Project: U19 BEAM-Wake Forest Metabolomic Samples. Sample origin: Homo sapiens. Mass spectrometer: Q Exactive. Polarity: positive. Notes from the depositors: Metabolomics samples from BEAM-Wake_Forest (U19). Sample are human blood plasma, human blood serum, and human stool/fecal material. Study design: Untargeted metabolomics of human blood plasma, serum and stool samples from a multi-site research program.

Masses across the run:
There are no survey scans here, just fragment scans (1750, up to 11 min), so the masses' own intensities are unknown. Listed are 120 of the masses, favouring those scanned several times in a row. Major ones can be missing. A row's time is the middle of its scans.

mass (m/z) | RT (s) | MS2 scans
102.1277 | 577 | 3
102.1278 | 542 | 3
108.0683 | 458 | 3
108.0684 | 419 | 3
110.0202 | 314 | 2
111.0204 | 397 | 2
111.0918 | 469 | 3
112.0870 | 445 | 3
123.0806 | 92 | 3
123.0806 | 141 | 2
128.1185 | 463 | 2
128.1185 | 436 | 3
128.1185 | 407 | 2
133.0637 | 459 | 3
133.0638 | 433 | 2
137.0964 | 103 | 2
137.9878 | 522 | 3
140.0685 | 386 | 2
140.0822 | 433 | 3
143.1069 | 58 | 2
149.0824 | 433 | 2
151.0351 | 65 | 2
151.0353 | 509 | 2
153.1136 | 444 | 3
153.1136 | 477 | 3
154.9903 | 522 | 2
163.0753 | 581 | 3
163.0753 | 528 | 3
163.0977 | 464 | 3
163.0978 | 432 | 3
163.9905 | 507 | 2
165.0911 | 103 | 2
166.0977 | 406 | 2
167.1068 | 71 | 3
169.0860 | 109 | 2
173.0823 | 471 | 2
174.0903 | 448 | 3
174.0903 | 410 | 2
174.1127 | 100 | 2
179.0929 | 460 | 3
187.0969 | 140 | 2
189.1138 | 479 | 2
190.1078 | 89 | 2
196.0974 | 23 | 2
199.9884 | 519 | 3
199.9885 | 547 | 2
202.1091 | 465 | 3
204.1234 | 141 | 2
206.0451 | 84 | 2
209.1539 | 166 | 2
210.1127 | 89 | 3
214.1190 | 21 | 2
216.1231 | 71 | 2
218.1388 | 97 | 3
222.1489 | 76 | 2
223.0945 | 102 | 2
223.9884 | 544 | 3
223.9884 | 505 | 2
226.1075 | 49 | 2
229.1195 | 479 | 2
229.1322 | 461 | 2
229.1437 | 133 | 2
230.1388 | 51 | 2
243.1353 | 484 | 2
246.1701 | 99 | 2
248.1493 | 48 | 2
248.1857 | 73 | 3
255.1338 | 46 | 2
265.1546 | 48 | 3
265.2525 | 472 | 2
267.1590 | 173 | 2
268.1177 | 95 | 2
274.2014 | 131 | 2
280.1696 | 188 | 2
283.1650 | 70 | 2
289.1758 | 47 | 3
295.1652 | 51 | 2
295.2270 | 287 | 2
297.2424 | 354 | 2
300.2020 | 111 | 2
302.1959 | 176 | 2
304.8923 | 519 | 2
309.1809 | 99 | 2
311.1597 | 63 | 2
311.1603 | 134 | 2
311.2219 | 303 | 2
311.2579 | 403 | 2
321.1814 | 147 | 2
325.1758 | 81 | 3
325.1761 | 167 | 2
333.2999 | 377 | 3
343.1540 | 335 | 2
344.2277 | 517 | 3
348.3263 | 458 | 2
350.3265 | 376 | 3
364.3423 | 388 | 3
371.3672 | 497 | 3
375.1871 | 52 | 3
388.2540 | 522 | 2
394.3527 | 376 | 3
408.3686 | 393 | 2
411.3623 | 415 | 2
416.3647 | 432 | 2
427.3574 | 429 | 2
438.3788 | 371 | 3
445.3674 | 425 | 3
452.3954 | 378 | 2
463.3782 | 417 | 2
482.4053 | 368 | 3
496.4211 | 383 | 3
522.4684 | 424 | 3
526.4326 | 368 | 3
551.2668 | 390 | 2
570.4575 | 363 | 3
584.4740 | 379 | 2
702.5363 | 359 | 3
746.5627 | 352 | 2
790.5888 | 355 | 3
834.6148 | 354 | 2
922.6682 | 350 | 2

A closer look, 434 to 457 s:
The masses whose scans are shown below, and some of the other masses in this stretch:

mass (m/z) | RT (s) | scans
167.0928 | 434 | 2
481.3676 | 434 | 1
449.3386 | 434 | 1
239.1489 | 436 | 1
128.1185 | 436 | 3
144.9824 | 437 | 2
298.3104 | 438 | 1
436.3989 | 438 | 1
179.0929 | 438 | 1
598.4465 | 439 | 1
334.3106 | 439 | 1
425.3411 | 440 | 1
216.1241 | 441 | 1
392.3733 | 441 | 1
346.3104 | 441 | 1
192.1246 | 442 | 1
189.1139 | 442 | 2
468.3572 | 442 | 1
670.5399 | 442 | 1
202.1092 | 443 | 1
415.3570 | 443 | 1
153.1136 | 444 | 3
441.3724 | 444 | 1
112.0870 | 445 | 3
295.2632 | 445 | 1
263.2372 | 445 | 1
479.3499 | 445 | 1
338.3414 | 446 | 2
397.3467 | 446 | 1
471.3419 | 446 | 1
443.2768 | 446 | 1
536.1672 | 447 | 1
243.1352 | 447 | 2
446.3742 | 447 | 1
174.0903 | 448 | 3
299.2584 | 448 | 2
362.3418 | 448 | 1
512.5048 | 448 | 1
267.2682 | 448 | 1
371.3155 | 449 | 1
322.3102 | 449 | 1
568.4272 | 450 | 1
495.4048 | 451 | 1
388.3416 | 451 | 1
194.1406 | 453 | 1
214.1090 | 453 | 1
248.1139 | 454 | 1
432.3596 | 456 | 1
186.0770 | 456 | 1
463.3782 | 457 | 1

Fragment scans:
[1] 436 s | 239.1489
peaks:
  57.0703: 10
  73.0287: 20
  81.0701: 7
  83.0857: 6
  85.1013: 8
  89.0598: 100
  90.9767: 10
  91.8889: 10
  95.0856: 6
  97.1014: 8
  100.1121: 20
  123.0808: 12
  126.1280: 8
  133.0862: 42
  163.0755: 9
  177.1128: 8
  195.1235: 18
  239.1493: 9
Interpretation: C10H23O6+; most likely C10H22O6 as [M+H]+. No structure assigned.
Fragment ions:
m/z 239.1493 C10H23O6+ (precursor)
m/z 195.1235 C8H19O5+ (loss of C2H4O)
m/z 177.1128 C8H17O4+ (loss of C2H6O2)
m/z 133.0862 C6H13O3+
m/z 123.0808 C8H11O+
m/z 97.1014 C7H13+
m/z 95.0856 C7H11+
m/z 89.0598 C4H9O2+
m/z 85.1013 C6H13+
m/z 83.0857 C6H11+
m/z 81.0701 C6H9+
m/z 73.0287 C3H5O2+
m/z 57.0703 C4H9+
Candidates for C10H22O6 [M+H]+, with the chance of each:
pentaethylene glycol, OCCOCCOCCOCCOCCO 42%
not listed 58%

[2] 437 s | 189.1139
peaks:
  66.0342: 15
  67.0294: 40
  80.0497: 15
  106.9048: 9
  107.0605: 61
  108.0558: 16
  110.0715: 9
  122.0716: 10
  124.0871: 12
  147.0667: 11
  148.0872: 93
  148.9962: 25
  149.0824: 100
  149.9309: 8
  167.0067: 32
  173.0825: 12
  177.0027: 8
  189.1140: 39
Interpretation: Tentative composition C10H13N4+.
Fragment ions:
m/z 189.1140 C10H13N4+ (precursor)
m/z 173.0825 C9H9N4+ (loss of CH4)
m/z 149.0824 C7H9N4+ (loss of C3H4)
m/z 148.0872 C8H10N3+ (loss of C2H3N)
m/z 147.0667 C7H7N4+ (loss of C3H6)
m/z 124.0871 C6H10N3+ (loss of C4H3N)
m/z 122.0716 C6H8N3+ (loss of C4H5N)
m/z 110.0715 C5H8N3+ (loss of C5H5N)
m/z 108.0558 C5H6N3+ (loss of C5H7N)
m/z 107.0605 C6H7N2+ (loss of C4H6N2)
m/z 80.0497 C5H6N+
m/z 67.0294 C3H3N2+
m/z 66.0342 C4H4N+

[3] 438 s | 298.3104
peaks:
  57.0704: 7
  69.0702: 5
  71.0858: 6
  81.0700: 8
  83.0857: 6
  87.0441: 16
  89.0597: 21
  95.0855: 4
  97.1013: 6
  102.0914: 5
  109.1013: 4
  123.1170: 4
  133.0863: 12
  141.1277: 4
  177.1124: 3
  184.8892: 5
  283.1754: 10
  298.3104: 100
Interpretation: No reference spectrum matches. No confident formula. Small ions: 141.1277 C9H17O+, 102.0914 C5H12NO+, 97.1013 C7H13+, 95.0855 C7H11+, 89.0597 C4H9O2+, 87.0441 C4H7O2+, 83.0857 C6H11+, 81.0700 C6H9+, 71.0858 C5H11+, 69.0702 C5H9+, 57.0704 C4H9+. Commonly read as 89.0597 (polyethylene glycol unit), though other structures fit.

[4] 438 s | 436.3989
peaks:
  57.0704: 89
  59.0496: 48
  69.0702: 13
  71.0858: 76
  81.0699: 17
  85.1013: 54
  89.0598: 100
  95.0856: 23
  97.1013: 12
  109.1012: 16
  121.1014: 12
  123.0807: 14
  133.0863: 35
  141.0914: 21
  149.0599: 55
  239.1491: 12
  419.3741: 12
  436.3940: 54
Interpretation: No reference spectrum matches. No confident formula. Small ions: 141.0914 C8H13O2+, 133.0863 C6H13O3+, 123.0807 C8H11O+, 121.1014 C9H13+, 109.1012 C8H13+, 97.1013 C7H13+, 95.0856 C7H11+, 89.0598 C4H9O2+, 85.1013 C6H13+, 81.0699 C6H9+, 71.0858 C5H11+, 69.0702 C5H9+, 59.0496 C3H7O+, 57.0704 C4H9+. Commonly read as 133.0863 (polyethylene glycol unit), 89.0598 (polyethylene glycol unit), though other structures fit.

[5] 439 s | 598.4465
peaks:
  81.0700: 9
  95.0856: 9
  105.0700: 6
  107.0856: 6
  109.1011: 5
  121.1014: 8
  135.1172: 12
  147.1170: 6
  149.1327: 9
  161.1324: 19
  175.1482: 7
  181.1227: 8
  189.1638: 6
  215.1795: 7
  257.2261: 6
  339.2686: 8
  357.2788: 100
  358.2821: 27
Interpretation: C37H60NO5+; most likely C37H56O5 as [M+NH4]+. No structure assigned.
Fragment ions:
m/z 357.2788 C24H37O2+
m/z 339.2686 C24H35O+
m/z 257.2261 C19H29+
m/z 215.1795 C16H23+
m/z 189.1638 C14H21+
m/z 181.1227 C11H17O2+
m/z 175.1482 C13H19+
m/z 161.1324 C12H17+
m/z 149.1327 C11H17+
m/z 147.1170 C11H15+
m/z 135.1172 C10H15+
m/z 121.1014 C9H13+
m/z 109.1011 C8H13+
m/z 107.0856 C8H11+
m/z 105.0700 C8H9+
m/z 95.0856 C7H11+
m/z 81.0700 C6H9+

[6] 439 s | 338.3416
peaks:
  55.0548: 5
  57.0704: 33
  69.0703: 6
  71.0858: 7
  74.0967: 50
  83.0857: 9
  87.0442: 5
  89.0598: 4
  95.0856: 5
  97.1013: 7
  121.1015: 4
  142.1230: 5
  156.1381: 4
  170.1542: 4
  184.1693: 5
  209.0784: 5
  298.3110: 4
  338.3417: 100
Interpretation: C22H44NO+; most likely C22H43NO as [M+H]+. No structure assigned.
Fragment ions:
m/z 338.3417 C22H44NO+ (precursor)
m/z 298.3110 C19H40NO+ (loss of C3H4)
m/z 184.1693 C11H22NO+
m/z 170.1542 C10H20NO+
m/z 156.1381 C9H18NO+
m/z 142.1230 C8H16NO+
m/z 121.1015 C9H13+
m/z 97.1013 C7H13+
m/z 95.0856 C7H11+
m/z 83.0857 C6H11+
m/z 74.0967 C4H12N+
m/z 71.0858 C5H11+
m/z 69.0703 C5H9+
m/z 57.0704 C4H9+
m/z 55.0548 C4H7+

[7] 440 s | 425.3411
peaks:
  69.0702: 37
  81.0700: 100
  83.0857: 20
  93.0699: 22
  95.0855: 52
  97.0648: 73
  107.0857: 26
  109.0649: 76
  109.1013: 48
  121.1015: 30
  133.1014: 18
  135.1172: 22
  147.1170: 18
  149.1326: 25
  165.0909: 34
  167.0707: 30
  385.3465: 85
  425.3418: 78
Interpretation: C29H45O2+; most likely C29H44O2 as [M+H]+. No structure assigned. Class: Steroids and steroid derivatives.
Fragment ions:
m/z 425.3418 C29H45O2+ (precursor)
m/z 165.0909 C10H13O2+
m/z 149.1326 C11H17+
m/z 147.1170 C11H15+
m/z 135.1172 C10H15+
m/z 133.1014 C10H13+
m/z 121.1015 C9H13+
m/z 109.1013 C8H13+
m/z 109.0649 C7H9O+
m/z 107.0857 C8H11+
m/z 97.0648 C6H9O+
m/z 95.0855 C7H11+
m/z 93.0699 C7H9+
m/z 83.0857 C6H11+
m/z 81.0700 C6H9+
m/z 69.0702 C5H9+

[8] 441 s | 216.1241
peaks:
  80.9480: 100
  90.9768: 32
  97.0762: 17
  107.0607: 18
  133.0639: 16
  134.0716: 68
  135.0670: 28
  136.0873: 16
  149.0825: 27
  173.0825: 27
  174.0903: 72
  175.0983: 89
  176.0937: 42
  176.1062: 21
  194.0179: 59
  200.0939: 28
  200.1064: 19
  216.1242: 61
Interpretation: Tentative composition C11H14N5+. The call may need more than this one scan.
Fragment ions:
m/z 216.1242 C11H14N5+ (precursor)
m/z 200.1064 C11H12N4+•
m/z 200.0939 C10H10N5+ (loss of CH4)
m/z 176.1062 C9H12N4+•
m/z 176.0937 C8H10N5+ (loss of C3H4)
m/z 175.0983 C9H11N4+ (loss of C2H3N)
m/z 174.0903 C9H10N4+•
m/z 173.0825 C9H9N4+ (loss of C2H5N)
m/z 149.0825 C7H9N4+ (loss of C4H5N)
m/z 136.0873 C7H10N3+ (loss of C4H4N2)
m/z 135.0670 C6H7N4+ (loss of C5H7N)
m/z 134.0716 C7H8N3+ (loss of C4H6N2)
m/z 133.0639 C7H7N3+•
m/z 107.0607 C6H7N2+
m/z 97.0762 C5H9N2+

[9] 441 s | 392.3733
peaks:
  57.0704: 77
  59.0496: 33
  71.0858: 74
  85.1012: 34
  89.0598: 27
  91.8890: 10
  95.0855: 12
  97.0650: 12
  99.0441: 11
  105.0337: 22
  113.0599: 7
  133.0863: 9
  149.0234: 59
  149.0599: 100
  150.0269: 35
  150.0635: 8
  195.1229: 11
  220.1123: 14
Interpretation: Tentative composition C22H50NO4+. Class: Organooxygen compounds.
Fragment ions:
m/z 113.0599 C6H9O2+
m/z 99.0441 C5H7O2+
m/z 97.0650 C6H9O+
m/z 95.0855 C7H11+
m/z 85.1012 C6H13+
m/z 71.0858 C5H11+
m/z 59.0496 C3H7O+
m/z 57.0704 C4H9+
Candidates for C22H46O4 [M+NH4]+, with the chance of each:
2-[2-(2-hexadecoxyethoxy)ethoxy]ethanol, CCCCCCCCCCCCCCCCOCCOCCOCCO 23%
CCCCCCCCCCCCCOCC(C)OCC(C)OCC(C)O (in silico) 6%
not listed 71%

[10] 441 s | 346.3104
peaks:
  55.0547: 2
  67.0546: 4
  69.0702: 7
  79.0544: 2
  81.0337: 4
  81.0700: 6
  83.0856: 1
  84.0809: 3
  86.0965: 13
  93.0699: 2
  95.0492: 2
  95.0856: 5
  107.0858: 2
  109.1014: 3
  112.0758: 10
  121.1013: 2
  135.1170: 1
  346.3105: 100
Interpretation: C23H40NO+; most likely C23H39NO as [M+H]+. No structure assigned. Class: Piperidines.
Fragment ions:
m/z 346.3105 C23H40NO+ (precursor)
m/z 135.1170 C10H15+
m/z 121.1013 C9H13+
m/z 112.0758 C6H10NO+
m/z 109.1014 C8H13+
m/z 107.0858 C8H11+
m/z 95.0856 C7H11+
m/z 95.0492 C6H7O+
m/z 93.0699 C7H9+
m/z 86.0965 C5H12N+
m/z 84.0809 C5H10N+
m/z 83.0856 C6H11+
m/z 81.0700 C6H9+
m/z 81.0337 C5H5O+
m/z 79.0544 C6H7+
m/z 69.0702 C5H9+
m/z 67.0546 C5H7+
m/z 55.0547 C4H7+

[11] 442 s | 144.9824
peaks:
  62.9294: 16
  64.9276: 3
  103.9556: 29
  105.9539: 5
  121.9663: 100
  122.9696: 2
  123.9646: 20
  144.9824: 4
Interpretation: Likely inorganic or metal-containing ion.

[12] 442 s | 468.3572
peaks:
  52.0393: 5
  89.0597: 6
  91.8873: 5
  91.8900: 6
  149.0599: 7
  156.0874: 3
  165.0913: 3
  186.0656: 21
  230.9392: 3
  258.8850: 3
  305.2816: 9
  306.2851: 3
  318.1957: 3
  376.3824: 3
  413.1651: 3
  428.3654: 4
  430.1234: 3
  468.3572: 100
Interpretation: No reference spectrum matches. No confident formula. Small ions: 165.0913 C10H13O2+, 89.0597 C4H9O2+. Commonly read as 89.0597 (polyethylene glycol unit), though other structures fit.

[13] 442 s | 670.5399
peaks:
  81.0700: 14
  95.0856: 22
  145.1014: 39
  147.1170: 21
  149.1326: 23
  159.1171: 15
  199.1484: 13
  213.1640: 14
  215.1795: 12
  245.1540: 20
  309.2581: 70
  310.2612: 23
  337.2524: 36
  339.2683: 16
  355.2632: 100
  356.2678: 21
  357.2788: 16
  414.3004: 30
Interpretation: The ion is C42H72NO5+. Class: Steroids and steroid derivatives.
Fragment ions:
m/z 414.3004 C26H40NO3+
m/z 357.2788 C24H37O2+
m/z 355.2632 C24H35O2+
m/z 339.2683 C24H35O+
m/z 337.2524 C24H33O+
m/z 309.2581 C23H33+
m/z 245.1540 C16H21O2+
m/z 215.1795 C16H23+
m/z 213.1640 C16H21+
m/z 199.1484 C15H19+
m/z 159.1171 C12H15+
m/z 149.1326 C11H17+
m/z 147.1170 C11H15+
m/z 145.1014 C11H13+
m/z 95.0856 C7H11+
m/z 81.0700 C6H9+

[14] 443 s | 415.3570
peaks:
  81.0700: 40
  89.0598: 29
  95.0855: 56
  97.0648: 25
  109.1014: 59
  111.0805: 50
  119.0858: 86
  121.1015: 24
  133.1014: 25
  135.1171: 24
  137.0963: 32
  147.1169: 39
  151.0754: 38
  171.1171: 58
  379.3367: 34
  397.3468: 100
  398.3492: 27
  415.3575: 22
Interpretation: The ion is C28H47O2+. Class: Steroids and steroid derivatives.
Fragment ions:
m/z 415.3575 C28H47O2+ (precursor)
m/z 397.3468 C28H45O+ (loss of H2O)
m/z 379.3367 C28H43+ (loss of 2 H2O)
m/z 171.1171 C13H15+
m/z 151.0754 C9H11O2+
m/z 147.1169 C11H15+
m/z 137.0963 C9H13O+
m/z 135.1171 C10H15+
m/z 133.1014 C10H13+
m/z 121.1015 C9H13+
m/z 119.0858 C9H11+
m/z 111.0805 C7H11O+
m/z 109.1014 C8H13+
m/z 97.0648 C6H9O+
m/z 95.0855 C7H11+
m/z 81.0700 C6H9+

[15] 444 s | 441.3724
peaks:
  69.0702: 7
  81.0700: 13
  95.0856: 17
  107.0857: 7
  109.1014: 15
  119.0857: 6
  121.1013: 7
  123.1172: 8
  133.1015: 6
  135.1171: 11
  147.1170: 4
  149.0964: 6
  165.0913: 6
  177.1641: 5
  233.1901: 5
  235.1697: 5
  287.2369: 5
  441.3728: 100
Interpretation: Formula C30H48O2, ion [M+H]+. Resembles 11-oxo-alpha-amyrin (C1CC2(C)CCC(C)C(C)C2C2=CC(=O)C3C4(C)CCC(O)C(C)(C)C4CCC3(C)C12C) but not peak for peak; possibly an isomer.
Fragment ions:
m/z 441.3728 C30H49O2+ (precursor)
m/z 287.2369 C20H31O+
m/z 235.1697 C15H23O2+
m/z 233.1901 C16H25O+
m/z 177.1641 C13H21+
m/z 149.0964 C10H13O+
m/z 147.1170 C11H15+
m/z 135.1171 C10H15+
m/z 133.1015 C10H13+
m/z 123.1172 C9H15+
m/z 121.1013 C9H13+
m/z 119.0857 C9H11+
m/z 109.1014 C8H13+
m/z 107.0857 C8H11+
m/z 95.0856 C7H11+
m/z 81.0700 C6H9+
m/z 69.0702 C5H9+

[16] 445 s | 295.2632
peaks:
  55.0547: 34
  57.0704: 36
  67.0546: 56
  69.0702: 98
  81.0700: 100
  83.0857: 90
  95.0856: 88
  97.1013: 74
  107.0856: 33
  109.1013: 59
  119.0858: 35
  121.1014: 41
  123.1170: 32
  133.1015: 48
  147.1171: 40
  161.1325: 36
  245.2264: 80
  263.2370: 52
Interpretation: A weak lead: FA 18:1;O methyl ester, C19H36O3, [M+H-H2O]+.
Fragment ions:
m/z 263.2370 C18H31O+ (loss of CH4O)
m/z 245.2264 C18H29+
m/z 161.1325 C12H17+
m/z 147.1171 C11H15+
m/z 133.1015 C10H13+
m/z 123.1170 C9H15+
m/z 121.1014 C9H13+
m/z 119.0858 C9H11+
m/z 109.1013 C8H13+
m/z 107.0856 C8H11+
m/z 97.1013 C7H13+
m/z 95.0856 C7H11+
m/z 83.0857 C6H11+
m/z 81.0700 C6H9+
m/z 69.0702 C5H9+
m/z 67.0546 C5H7+
m/z 57.0704 C4H9+
m/z 55.0547 C4H7+

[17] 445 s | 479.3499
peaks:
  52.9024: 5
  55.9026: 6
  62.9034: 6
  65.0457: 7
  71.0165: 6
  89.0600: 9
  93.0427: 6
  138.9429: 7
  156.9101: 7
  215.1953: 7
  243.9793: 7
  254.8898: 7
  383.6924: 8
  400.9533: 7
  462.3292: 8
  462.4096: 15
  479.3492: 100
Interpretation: The ion is C30H48NaO3+. Another ion of the same compound would help confirm this.

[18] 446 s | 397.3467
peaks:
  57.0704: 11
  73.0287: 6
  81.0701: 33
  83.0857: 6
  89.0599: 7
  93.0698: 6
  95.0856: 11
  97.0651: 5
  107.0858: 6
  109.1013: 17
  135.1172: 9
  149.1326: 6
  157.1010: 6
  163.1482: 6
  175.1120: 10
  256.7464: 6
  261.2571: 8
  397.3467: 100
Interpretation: Tentative composition C28H45O+. Class: Steroids and steroid derivatives.
Fragment ions:
m/z 397.3467 C28H45O+ (precursor)
m/z 261.2571 C19H33+
m/z 175.1120 C12H15O+
m/z 163.1482 C12H19+
m/z 157.1010 C12H13+
m/z 149.1326 C11H17+
m/z 135.1172 C10H15+
m/z 109.1013 C8H13+
m/z 107.0858 C8H11+
m/z 97.0651 C6H9O+
m/z 95.0856 C7H11+
m/z 93.0698 C7H9+
m/z 83.0857 C6H11+
m/z 81.0701 C6H9+
m/z 57.0704 C4H9+
Candidates for C28H44O [M+H]+, with the chance of each:
CC(C)CCCC(C)C1CCC2C3CC45C=CC(=O)C4CCC5(C)C3CCC12C 10%
Vitamin D2, C=C1CCC(O)CC1=CC=C1CCCC2(C)C1CCC2C(C)C=CC(C)C(C)C 6%
CC(C)CCCC(C)C1CCC2C3CC(C=O)=C4C=CCCC4(C)C3CCC12C 4%
not listed 80%

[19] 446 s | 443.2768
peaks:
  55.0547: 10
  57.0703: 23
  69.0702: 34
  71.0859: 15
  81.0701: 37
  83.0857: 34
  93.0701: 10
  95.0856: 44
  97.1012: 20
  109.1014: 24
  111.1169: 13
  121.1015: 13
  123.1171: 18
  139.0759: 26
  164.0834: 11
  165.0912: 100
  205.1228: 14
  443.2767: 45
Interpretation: Tentative composition C25H40NaO5+.
Fragment ions:
m/z 443.2767 C25H40NaO5+ (precursor)
m/z 205.1228 C13H17O2+
m/z 165.0912 C10H13O2+
m/z 164.0834 C10H12O2+•
m/z 139.0759 C8H11O2+
m/z 123.1171 C9H15+
m/z 121.1015 C9H13+
m/z 111.1169 C8H15+
m/z 109.1014 C8H13+
m/z 97.1012 C7H13+
m/z 95.0856 C7H11+
m/z 93.0701 C7H9+
m/z 83.0857 C6H11+
m/z 81.0701 C6H9+
m/z 71.0859 C5H11+
m/z 69.0702 C5H9+
m/z 57.0703 C4H9+
m/z 55.0547 C4H7+

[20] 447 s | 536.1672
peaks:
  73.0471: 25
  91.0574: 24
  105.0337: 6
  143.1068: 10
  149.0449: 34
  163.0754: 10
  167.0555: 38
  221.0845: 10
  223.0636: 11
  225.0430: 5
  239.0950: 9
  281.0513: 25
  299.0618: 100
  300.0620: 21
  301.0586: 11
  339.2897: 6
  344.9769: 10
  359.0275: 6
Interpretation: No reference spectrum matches. No confident formula. Small ions: 149.0449 C5H9O5+, 143.1068 C8H15O2+.

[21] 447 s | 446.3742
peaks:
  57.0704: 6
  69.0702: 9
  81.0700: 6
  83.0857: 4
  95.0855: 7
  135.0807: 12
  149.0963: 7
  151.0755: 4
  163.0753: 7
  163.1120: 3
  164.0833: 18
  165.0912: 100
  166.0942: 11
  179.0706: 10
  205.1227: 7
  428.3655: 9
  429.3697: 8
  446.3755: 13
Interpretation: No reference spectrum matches. No confident formula. Small ions: 165.0912 C10H13O2+, 149.0963 C10H13O+, 135.0807 C9H11O+, 95.0855 C7H11+, 81.0700 C6H9+, 69.0702 C5H9+, 57.0704 C4H9+.

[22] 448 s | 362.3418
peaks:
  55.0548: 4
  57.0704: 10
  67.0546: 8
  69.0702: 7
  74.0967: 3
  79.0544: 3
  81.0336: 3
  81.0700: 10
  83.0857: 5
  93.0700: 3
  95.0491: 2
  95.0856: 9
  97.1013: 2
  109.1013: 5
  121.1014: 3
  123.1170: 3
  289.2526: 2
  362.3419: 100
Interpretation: C24H44NO+; most likely C24H43NO as [M+H]+. No structure assigned. Class: Fatty Acyls.
Fragment ions:
m/z 362.3419 C24H44NO+ (precursor)
m/z 289.2526 C20H33O+ (loss of C4H11N)
m/z 123.1170 C9H15+
m/z 121.1014 C9H13+
m/z 109.1013 C8H13+
m/z 97.1013 C7H13+
m/z 95.0856 C7H11+
m/z 95.0491 C6H7O+
m/z 93.0700 C7H9+
m/z 83.0857 C6H11+
m/z 81.0700 C6H9+
m/z 81.0336 C5H5O+
m/z 79.0544 C6H7+
m/z 74.0967 C4H12N+
m/z 69.0702 C5H9+
m/z 67.0546 C5H7+
m/z 57.0704 C4H9+
m/z 55.0548 C4H7+

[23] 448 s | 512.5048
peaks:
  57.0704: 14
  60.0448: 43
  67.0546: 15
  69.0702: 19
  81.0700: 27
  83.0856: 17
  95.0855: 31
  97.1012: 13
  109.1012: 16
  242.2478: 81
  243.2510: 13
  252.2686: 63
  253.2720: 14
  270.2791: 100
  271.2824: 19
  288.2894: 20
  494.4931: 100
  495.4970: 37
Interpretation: C32H66NO3+; most likely C32H65NO3 as [M+H]+. No structure assigned.
Fragment ions:
m/z 494.4931 C32H64NO2+ (loss of H2O)
m/z 288.2894 C17H38NO2+
m/z 270.2791 C17H36NO+
m/z 252.2686 C17H34N+
m/z 242.2478 C15H32NO+
m/z 109.1012 C8H13+
m/z 97.1012 C7H13+
m/z 95.0855 C7H11+
m/z 83.0856 C6H11+
m/z 81.0700 C6H9+
m/z 69.0702 C5H9+
m/z 67.0546 C5H7+
m/z 60.0448 C2H6NO+
m/z 57.0704 C4H9+

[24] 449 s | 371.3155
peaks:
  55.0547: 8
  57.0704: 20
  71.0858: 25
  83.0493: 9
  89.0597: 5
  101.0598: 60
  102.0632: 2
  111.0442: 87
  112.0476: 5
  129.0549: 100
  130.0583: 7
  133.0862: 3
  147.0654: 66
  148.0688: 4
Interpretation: C22H42O4, seen as [M+H]+. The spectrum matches Di(2-ethylhexyl) adipate, CCCCC(CC)COC(=O)CCCCC(=O)OCC(CC)CCCC (MSI level 2). Stereochemistry is not determined.
Fragment ions:
m/z 147.0654 C6H11O4+
m/z 129.0549 C6H9O3+
m/z 111.0442 C6H7O2+
m/z 101.0598 C5H9O2+
m/z 83.0493 C5H7O+
m/z 71.0858 C5H11+
m/z 57.0704 C4H9+
m/z 55.0547 C4H7+

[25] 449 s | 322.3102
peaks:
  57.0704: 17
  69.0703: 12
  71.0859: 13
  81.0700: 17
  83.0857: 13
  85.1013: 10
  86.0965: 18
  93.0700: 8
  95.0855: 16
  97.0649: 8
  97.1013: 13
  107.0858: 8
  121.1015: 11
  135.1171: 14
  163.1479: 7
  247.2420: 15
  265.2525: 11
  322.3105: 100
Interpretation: Tentative composition C21H40NO+.
Fragment ions:
m/z 322.3105 C21H40NO+ (precursor)
m/z 265.2525 C18H33O+ (loss of C3H7N)
m/z 247.2420 C18H31+ (loss of C3H9NO)
m/z 163.1479 C12H19+
m/z 135.1171 C10H15+
m/z 121.1015 C9H13+
m/z 107.0858 C8H11+
m/z 97.1013 C7H13+
m/z 97.0649 C6H9O+
m/z 95.0855 C7H11+
m/z 93.0700 C7H9+
m/z 86.0965 C5H12N+
m/z 85.1013 C6H13+
m/z 83.0857 C6H11+
m/z 81.0700 C6H9+
m/z 71.0859 C5H11+
m/z 69.0703 C5H9+
m/z 57.0704 C4H9+

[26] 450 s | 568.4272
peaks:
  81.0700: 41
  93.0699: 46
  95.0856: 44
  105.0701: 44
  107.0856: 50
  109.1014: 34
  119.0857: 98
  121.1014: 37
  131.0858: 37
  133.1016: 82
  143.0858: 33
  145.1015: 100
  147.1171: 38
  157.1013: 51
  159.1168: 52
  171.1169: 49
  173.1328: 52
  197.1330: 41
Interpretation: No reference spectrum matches. No confident formula. Small ions: 173.1328 C13H17+, 171.1169 C13H15+, 159.1168 C12H15+, 157.1013 C12H13+, 147.1171 C11H15+, 145.1015 C11H13+, 143.0858 C11H11+, 133.1016 C10H13+, 131.0858 C10H11+, 121.1014 C9H13+, 119.0857 C9H11+, 109.1014 C8H13+, 107.0856 C8H11+, 105.0701 C8H9+, 95.0856 C7H11+, 93.0699 C7H9+, 81.0700 C6H9+.

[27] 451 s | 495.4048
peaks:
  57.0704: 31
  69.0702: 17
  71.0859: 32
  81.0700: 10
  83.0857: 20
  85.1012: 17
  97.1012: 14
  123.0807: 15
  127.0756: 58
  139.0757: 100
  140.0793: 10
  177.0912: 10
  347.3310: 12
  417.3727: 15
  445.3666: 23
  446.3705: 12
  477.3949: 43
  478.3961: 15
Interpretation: The ion is C30H55O5+.
Fragment ions:
m/z 477.3949 C30H53O4+ (loss of H2O)
m/z 417.3727 C28H49O2+ (loss of C2H6O3)
m/z 347.3310 C24H43O+
m/z 177.0912 C11H13O2+
m/z 139.0757 C8H11O2+
m/z 127.0756 C7H11O2+
m/z 123.0807 C8H11O+
m/z 97.1012 C7H13+
m/z 85.1012 C6H13+
m/z 83.0857 C6H11+
m/z 81.0700 C6H9+
m/z 71.0859 C5H11+
m/z 69.0702 C5H9+
m/z 57.0704 C4H9+

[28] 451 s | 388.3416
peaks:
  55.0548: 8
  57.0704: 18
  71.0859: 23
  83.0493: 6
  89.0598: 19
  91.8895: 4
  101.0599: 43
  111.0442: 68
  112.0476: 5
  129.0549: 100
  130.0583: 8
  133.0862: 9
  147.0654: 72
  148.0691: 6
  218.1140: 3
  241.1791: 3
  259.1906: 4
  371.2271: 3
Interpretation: Comes out with scan 24, and together they fit one molecule, C22H42O4, as [M+H]+ there and [M+NH4]+ here. [M+NH4]+ of C22H42O4, probably Di(2-ethylhexyl) adipate, CCCCC(CC)COC(=O)CCCCC(=O)OCC(CC)CCCC. Class: Fatty Acyls. This scan alone may not settle the call.
Fragment ions:
m/z 147.0654 C6H11O4+
m/z 129.0549 C6H9O3+
m/z 111.0442 C6H7O2+
m/z 101.0599 C5H9O2+
m/z 83.0493 C5H7O+
m/z 71.0859 C5H11+
m/z 57.0704 C4H9+
m/z 55.0548 C4H7+
Candidates for C22H42O4 [M+NH4]+, with the chance of each:
Di(2-ethylhexyl) adipate, CCCCC(CC)COC(=O)CCCCC(=O)OCC(CC)CCCC 83%
not listed 17%

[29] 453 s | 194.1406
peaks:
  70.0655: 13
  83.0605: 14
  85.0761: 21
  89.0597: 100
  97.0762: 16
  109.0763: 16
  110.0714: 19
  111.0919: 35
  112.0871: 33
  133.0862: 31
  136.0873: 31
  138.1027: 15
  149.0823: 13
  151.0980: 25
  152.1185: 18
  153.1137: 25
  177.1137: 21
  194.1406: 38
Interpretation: Tentative composition C9H16N5+. This scan alone may not settle the call.
Fragment ions:
m/z 194.1406 C9H16N5+ (precursor)
m/z 153.1137 C7H13N4+ (loss of C2H3N)
m/z 152.1185 C8H14N3+ (loss of CH2N2)
m/z 151.0980 C7H11N4+ (loss of C2H5N)
m/z 149.0823 C7H9N4+ (loss of C2H7N)
m/z 138.1027 C7H12N3+ (loss of C2H4N2)
m/z 136.0873 C7H10N3+ (loss of C2H6N2)
m/z 112.0871 C5H10N3+ (loss of C4H6N2)
m/z 111.0919 C6H11N2+ (loss of C3H5N3)
m/z 110.0714 C5H8N3+ (loss of C4H8N2)
m/z 109.0763 C6H9N2+ (loss of C3H7N3)
m/z 97.0762 C5H9N2+ (loss of C4H7N3)
m/z 85.0761 C4H9N2+
m/z 83.0605 C4H7N2+
m/z 70.0655 C4H8N+

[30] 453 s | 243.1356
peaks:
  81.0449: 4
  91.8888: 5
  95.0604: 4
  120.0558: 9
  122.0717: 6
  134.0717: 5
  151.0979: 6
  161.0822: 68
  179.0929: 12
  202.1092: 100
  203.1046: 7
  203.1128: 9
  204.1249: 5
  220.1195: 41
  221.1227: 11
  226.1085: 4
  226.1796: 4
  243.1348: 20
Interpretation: The ion is C12H15N6+. Another ion of the same compound would help confirm this.
Fragment ions:
m/z 243.1348 C12H15N6+ (precursor)
m/z 226.1085 C12H12N5+ (loss of NH3)
m/z 204.1249 C10H14N5+ (loss of C2HN)
m/z 203.1046 C9H11N6+ (loss of C3H4)
m/z 202.1092 C10H12N5+ (loss of C2H3N)
m/z 161.0822 C8H9N4+ (loss of C4H6N2)
m/z 151.0979 C7H11N4+ (loss of C5H4N2)
m/z 134.0717 C7H8N3+
m/z 122.0717 C6H8N3+
m/z 120.0558 C6H6N3+
m/z 95.0604 C5H7N2+
m/z 81.0449 C4H5N2+

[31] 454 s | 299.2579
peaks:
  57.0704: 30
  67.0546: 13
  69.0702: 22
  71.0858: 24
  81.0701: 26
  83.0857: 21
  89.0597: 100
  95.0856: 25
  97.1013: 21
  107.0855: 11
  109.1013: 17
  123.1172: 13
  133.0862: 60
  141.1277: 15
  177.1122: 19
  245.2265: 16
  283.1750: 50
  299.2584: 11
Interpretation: C18H35O3+; most likely C18H34O3 as [M+H]+. No structure assigned.
Fragment ions:
m/z 299.2584 C18H35O3+ (precursor)
m/z 245.2265 C18H29+ (loss of 3 H2O)
m/z 141.1277 C9H17O+
m/z 123.1172 C9H15+
m/z 109.1013 C8H13+
m/z 107.0855 C8H11+
m/z 97.1013 C7H13+
m/z 95.0856 C7H11+
m/z 83.0857 C6H11+
m/z 81.0701 C6H9+
m/z 71.0858 C5H11+
m/z 69.0702 C5H9+
m/z 67.0546 C5H7+
m/z 57.0704 C4H9+
Candidates for C18H34O3 [M+H]+, with the chance of each:
FA 18:1+1O, CCCCCCCCC1OC1CCCCCCCC(=O)O 6%
10-Oxooctadecanoic acid, CCCCCCCCC(=O)CCCCCCCCC(=O)O 4%
not listed 90%

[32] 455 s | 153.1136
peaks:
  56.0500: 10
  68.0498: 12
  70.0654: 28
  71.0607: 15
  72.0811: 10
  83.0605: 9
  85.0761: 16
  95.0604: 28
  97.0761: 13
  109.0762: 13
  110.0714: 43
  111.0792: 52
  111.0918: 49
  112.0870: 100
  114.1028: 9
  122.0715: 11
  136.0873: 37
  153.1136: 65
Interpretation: The ion is C7H13N4+.
Fragment ions:
m/z 153.1136 C7H13N4+ (precursor)
m/z 136.0873 C7H10N3+ (loss of NH3)
m/z 122.0715 C6H8N3+ (loss of CH5N)
m/z 114.1028 C5H12N3+ (loss of C2HN)
m/z 112.0870 C5H10N3+ (loss of C2H3N)
m/z 111.0918 C6H11N2+ (loss of CH2N2)
m/z 110.0714 C5H8N3+ (loss of C2H5N)
m/z 109.0762 C6H9N2+ (loss of CH4N2)
m/z 97.0761 C5H9N2+ (loss of C2H4N2)
m/z 95.0604 C5H7N2+ (loss of C2H6N2)
m/z 85.0761 C4H9N2+ (loss of C3H4N2)
m/z 83.0605 C4H7N2+ (loss of C3H6N2)
m/z 72.0811 C4H10N+ (loss of C3H3N3)
m/z 71.0607 C3H7N2+ (loss of C4H6N2)
m/z 70.0654 C4H8N+ (loss of C3H5N3)
m/z 68.0498 C4H6N+ (loss of C3H7N3)
m/z 56.0500 C3H6N+ (loss of C4H7N3)

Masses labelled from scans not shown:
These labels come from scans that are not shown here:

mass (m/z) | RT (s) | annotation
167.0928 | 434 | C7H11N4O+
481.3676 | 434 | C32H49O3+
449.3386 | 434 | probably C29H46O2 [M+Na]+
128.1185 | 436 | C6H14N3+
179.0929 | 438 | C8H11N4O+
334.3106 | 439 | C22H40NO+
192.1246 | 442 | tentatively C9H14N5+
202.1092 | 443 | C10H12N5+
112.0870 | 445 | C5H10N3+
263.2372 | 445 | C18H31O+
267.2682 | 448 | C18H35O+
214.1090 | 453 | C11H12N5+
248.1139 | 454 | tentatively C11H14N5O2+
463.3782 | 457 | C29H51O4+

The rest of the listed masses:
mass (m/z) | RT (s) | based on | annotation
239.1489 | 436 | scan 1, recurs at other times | probably C10H22O6 [M+H]+ (perhaps background, or a peak's tail)
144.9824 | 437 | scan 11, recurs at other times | probably an inorganic or metal-containing ion (perhaps background, or a peak's tail)
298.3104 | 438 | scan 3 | unknown
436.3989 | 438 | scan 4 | unknown
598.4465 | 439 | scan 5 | probably C37H56O5 [M+NH4]+
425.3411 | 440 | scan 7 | probably C29H44O2 [M+H]+
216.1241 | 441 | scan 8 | tentatively C11H14N5+
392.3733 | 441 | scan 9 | tentatively C22H50NO4+
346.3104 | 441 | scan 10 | probably C23H39NO [M+H]+
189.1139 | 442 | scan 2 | tentatively C10H13N4+
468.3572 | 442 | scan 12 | unknown
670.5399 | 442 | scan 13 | C42H72NO5+
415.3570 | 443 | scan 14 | C28H47O2+
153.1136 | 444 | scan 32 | C7H13N4+
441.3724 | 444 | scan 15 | tentatively 11-oxo-alpha-amyrin or an isomer, C30H48O2 [M+H]+
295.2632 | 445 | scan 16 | tentatively FA 18:1;O methyl ester, C19H36O3 [M+H-H2O]+
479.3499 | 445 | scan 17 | probably C30H48NaO3+
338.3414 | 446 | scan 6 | probably C22H43NO [M+H]+
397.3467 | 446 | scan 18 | tentatively C28H45O+
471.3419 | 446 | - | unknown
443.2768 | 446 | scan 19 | tentatively C25H40NaO5+
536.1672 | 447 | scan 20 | unknown
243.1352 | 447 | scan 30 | probably C12H15N6+
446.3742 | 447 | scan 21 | unknown
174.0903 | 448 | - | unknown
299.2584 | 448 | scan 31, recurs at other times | probably C18H34O3 [M+H]+ (perhaps background, or a peak's tail)
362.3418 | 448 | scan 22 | probably C24H43NO [M+H]+
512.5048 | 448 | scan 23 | probably C32H65NO3 [M+H]+
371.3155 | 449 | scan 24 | putatively Di(2-ethylhexyl) adipate, C22H42O4 [M+H]+, usually a lab contaminant
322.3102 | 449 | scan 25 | tentatively C21H40NO+
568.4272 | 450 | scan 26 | unknown
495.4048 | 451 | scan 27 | C30H55O5+
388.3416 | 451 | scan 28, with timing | probably [M+NH4]+ of the molecule that gives 371.3155 (putatively Di(2-ethylhexyl) adipate), usually a lab contaminant
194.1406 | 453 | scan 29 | tentatively C9H16N5+
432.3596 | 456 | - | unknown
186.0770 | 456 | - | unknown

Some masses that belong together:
- At 449 s, 2 masses probably come from one molecule, putatively Di(2-ethylhexyl) adipate (C22H42O4), usually a lab contaminant: 371.3155 [M+H]+ and 388.3416 [M+NH4]+.